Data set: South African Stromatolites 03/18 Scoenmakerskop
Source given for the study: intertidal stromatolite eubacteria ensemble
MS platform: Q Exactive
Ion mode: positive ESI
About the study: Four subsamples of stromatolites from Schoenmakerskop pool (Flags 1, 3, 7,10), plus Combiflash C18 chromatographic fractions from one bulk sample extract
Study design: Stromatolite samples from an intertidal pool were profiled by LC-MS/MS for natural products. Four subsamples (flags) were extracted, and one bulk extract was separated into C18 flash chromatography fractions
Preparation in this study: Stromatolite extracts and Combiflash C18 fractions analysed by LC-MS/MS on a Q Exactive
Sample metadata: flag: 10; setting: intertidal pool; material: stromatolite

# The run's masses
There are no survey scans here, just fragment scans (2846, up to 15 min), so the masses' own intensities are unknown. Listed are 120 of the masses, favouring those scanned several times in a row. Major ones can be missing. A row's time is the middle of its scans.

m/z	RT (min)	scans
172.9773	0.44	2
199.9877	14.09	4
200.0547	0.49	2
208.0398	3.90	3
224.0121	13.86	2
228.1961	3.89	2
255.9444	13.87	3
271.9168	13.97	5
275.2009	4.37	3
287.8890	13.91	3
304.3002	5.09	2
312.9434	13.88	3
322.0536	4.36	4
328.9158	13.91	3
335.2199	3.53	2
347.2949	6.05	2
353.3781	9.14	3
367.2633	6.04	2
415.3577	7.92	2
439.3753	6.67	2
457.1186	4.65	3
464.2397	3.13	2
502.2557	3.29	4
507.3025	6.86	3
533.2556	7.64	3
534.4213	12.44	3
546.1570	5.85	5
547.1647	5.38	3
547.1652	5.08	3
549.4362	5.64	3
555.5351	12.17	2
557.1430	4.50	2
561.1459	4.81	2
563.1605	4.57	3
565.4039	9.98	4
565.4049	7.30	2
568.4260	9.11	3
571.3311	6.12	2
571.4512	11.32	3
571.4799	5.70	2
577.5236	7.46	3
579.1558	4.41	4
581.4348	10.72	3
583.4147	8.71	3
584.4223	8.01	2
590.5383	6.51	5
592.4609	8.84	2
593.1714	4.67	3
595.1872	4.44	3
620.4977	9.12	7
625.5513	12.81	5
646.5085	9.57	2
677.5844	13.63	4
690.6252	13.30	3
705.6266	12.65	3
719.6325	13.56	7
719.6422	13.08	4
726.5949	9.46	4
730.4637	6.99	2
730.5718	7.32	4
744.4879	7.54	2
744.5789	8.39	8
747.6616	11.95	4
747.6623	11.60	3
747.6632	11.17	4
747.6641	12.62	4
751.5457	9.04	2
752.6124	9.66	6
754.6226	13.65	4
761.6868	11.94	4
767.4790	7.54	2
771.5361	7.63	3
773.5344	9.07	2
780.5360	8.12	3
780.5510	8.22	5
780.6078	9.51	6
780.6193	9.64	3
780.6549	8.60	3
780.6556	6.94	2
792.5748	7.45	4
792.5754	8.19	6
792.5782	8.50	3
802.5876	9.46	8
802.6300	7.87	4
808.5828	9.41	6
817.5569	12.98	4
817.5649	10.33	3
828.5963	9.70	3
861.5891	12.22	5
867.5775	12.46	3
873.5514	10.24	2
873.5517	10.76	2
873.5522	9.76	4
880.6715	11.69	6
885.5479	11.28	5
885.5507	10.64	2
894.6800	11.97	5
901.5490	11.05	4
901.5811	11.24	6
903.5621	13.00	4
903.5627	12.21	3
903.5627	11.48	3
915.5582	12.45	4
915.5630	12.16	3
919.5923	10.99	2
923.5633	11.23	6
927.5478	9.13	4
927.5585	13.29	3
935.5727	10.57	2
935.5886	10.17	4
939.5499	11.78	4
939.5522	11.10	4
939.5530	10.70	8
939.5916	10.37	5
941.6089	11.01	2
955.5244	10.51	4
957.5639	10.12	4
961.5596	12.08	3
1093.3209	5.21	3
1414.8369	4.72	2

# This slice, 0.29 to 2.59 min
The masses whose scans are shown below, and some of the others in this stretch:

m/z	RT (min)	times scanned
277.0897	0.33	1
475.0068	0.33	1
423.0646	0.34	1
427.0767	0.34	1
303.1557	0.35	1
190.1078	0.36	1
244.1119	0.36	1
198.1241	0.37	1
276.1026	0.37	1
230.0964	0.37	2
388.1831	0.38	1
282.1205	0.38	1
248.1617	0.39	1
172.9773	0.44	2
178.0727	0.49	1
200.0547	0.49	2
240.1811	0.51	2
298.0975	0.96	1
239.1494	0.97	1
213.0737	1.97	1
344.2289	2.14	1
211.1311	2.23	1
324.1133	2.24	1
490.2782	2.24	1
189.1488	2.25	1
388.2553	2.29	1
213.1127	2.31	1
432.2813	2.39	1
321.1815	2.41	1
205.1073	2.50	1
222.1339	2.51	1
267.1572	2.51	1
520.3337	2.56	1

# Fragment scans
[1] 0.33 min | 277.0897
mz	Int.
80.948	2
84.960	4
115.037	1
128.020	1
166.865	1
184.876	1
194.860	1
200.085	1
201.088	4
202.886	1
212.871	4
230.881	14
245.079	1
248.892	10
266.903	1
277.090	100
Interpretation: Ion formula C9H18NaO8+; adduct and structure open. Another ion of the same compound would help confirm this.

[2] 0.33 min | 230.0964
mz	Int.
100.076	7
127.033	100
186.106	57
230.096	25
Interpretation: The precursor loses CO2 (carbon dioxide) to 186.106. Ergothioneine, C9H15N3O2S, [M+H]+, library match (level 2). SMILES C[N+](C)(C)C(Cc1c[nH]c(=S)[nH]1)C(=O)[O-]

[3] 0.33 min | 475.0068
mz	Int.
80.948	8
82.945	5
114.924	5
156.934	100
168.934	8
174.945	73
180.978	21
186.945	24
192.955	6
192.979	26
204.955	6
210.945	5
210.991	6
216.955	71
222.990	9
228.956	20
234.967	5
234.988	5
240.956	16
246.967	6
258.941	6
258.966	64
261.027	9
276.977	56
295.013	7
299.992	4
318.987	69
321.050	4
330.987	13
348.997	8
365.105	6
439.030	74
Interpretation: Likely inorganic or metal-containing ion.

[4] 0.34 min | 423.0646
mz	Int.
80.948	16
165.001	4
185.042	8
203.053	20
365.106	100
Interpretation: Likely metal adduct ion.

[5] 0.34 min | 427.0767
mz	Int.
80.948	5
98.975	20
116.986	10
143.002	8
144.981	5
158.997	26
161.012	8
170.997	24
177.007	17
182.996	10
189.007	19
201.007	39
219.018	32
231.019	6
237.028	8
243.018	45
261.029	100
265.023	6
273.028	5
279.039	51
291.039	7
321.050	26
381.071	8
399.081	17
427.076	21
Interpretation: Likely metal adduct ion.

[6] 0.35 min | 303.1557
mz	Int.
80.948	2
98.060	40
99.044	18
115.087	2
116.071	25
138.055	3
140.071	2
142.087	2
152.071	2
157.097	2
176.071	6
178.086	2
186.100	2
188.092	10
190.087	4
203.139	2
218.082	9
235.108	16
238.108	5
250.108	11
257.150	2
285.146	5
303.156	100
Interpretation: Losses from the precursor: H2O to 285.146. Fragment formulas: 250.108 C13H16NO4+, 235.108 C12H15N2O3+, 188.092 C8H14NO4+, 116.071 C5H10NO2+, 99.044 C5H7O2+, 98.060 C5H8NO+. Tentatively Mycosporine glutaminol, COC1=C(NC(CO)CCC(N)=O)CC(O)(CO)CC1=O (C13H22N2O6, [M+H]+). Class: Carboxylic acids and derivatives.
Candidates for C13H22N2O6 [M+H]+, with the chance of each: Mycosporine glutaminol, COC1=C(NC(CO)CCC(N)=O)CC(O)(CO)CC1=O 0.62; Mycosporine-ornithine, COC1=C(NCCCC(N)C(=O)O)CC(O)(CO)CC1=O 0.07; not listed 0.31

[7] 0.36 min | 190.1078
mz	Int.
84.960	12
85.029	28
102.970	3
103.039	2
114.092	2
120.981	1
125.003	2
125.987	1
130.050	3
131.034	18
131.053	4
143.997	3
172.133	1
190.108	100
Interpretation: Losses from the precursor: C3H9N to 131.034. Ion formula probably C8H16NO4+. The call may need more than this one scan.

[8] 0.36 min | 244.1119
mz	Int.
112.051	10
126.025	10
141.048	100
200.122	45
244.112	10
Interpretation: Losses from the precursor: CO2 to 200.122. [M+H]+ of C10H17N3O2S, probably S-methyl-ergothioneine, CSc1ncc(CC(C(=O)[O-])[N+](C)(C)C)[nH]1.
Candidates for C10H17N3O2S [M+H]+, with the chance of each: S-methyl-ergothioneine, CSc1ncc(CC(C(=O)[O-])[N+](C)(C)C)[nH]1 0.71; not listed 0.29

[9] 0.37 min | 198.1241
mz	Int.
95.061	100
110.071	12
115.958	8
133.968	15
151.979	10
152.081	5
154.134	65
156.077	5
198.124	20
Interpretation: Assigned ions: 156.077 C6H10N3O2+, 154.134 C8H16N3+, 110.071 C5H8N3+, 95.061 C5H7N2+. Ion formula C9H16N3O2+; adduct and structure open.
Candidates for C9H15N3O2 [M+H]+, with the chance of each: Hercynine, C[N+](C)(C)C(Cc1cnc[nH]1)C(=O)[O-] 0.36; CC(CC(=O)O)NCCc1c[nH]cn1 0.03; not listed 0.61

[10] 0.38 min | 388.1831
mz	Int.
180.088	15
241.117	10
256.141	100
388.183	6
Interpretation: Losses from the precursor: C5H8O4 to 256.141. Peaks explained: 256.141 C10H18N5O3+, 180.088 C7H10N5O+. C15H26N5O7+; most likely C15H25N5O7 as [M+H]+. No structure assigned.

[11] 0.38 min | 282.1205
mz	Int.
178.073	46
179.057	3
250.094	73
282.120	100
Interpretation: Ion formula probably C11H16N5O4+.
Candidates for C11H15N5O4 [M+H]+, with the chance of each: 2-[(6-aminopurin-9-yl)methyl]-5-methoxyoxolane-3,4-diol, COC1OC(Cn2cnc3c(N)ncnc32)C(O)C1O 0.28; COC1C(c2[nH]nc3c(N)ncnc23)OC(CO)C1O 0.05; COC1C(CO)OC(c2[nH]nc3c(N)ncnc23)C1O 0.04; not listed 0.63

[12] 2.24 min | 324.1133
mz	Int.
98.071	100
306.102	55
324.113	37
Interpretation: Ion C21H14N3O+; neutral C21H13N3O, RDBE 17; structure open.

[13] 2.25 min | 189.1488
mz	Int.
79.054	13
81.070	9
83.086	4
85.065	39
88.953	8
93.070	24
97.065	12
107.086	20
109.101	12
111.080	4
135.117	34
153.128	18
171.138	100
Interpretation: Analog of gamma-Decalactone (CCCCCCC1CCC(=O)O1); mass difference +18.0106, +H2O. That gives C10H21O3+. Treat the relationship as a lead only.

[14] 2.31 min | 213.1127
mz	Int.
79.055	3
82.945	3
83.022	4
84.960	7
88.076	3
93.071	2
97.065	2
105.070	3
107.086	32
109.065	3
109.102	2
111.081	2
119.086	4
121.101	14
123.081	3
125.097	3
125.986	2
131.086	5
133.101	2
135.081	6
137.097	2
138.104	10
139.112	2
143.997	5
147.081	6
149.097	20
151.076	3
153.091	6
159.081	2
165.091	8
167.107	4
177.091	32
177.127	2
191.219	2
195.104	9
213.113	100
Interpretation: C11H17O4+; most likely C11H16O4 as [M+H]+. No structure assigned.

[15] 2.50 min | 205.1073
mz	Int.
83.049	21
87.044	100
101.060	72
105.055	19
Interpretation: C9H17O5+; most likely C9H16O5 as [M+H]+. No structure assigned.
Candidates for C9H16O5 [M+H]+, with the chance of each: 3-(3-hydroxybutanoyloxy)pentanoic acid, CCC(CC(=O)O)OC(=O)CC(C)O 0.10; not listed 0.90

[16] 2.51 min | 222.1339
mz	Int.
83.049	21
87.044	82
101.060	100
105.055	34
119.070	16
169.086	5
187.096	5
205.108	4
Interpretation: Comes out with scan 15, and the two masses fit one molecule, C9H16O5, as [M+H]+ there and [M+NH4]+ here. The ion is then C9H20NO5+.

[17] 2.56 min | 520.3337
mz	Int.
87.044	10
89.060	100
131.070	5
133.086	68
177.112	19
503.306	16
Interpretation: Fragments: 133.086 C6H13O3+, 89.060 C4H9O2+. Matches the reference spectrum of undecaethylene glycol. Formula C22H46O12, ion [M+NH4]+, structure OCCOCCOCCOCCOCCOCCOCCOCCOCCOCCOCCO.

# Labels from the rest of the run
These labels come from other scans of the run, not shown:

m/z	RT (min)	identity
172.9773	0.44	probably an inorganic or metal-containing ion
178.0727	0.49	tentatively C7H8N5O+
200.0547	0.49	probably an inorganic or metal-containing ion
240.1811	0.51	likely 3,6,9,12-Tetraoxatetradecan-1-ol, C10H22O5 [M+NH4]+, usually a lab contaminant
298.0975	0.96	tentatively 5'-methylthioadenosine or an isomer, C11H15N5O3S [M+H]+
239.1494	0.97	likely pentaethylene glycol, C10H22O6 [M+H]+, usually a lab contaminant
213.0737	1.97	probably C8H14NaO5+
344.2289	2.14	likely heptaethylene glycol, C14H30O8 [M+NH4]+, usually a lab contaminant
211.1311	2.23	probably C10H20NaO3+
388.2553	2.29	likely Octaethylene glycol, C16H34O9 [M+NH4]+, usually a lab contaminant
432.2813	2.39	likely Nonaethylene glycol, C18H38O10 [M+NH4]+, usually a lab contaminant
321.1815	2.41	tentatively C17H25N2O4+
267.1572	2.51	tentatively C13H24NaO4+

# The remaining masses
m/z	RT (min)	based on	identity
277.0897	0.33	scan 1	probably C9H18NaO8+
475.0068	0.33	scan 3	probably an inorganic or metal-containing ion
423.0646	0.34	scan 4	probably a metal adduct ion
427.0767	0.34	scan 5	probably a metal adduct ion
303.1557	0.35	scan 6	tentatively Mycosporine glutaminol, C13H22N2O6 [M+H]+
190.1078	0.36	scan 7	tentatively C8H16NO4+
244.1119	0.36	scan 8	likely S-methyl-ergothioneine, C10H17N3O2S [M+H]+
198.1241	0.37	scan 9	C9H16N3O2+
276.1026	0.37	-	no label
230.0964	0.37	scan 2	putatively Ergothioneine, C9H15N3O2S [M+H]+
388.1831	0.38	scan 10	probably C15H25N5O7 [M+H]+
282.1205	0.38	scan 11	tentatively C11H16N5O4+
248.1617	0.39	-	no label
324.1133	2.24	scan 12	C21H14N3O+
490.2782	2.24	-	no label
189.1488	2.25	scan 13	C10H21O3+
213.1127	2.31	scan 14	probably C11H16O4 [M+H]+
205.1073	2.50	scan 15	probably C9H16O5 [M+H]+
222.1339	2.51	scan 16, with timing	probably [M+NH4]+ of the molecule that gives 205.1073 (C9H16O5)
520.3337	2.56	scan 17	putatively undecaethylene glycol, C22H46O12 [M+NH4]+, usually a lab contaminant

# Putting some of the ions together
- At 2.50 min, 2 masses probably come from one molecule, C9H16O5: 205.1073 [M+H]+ and 222.1339 [M+NH4]+.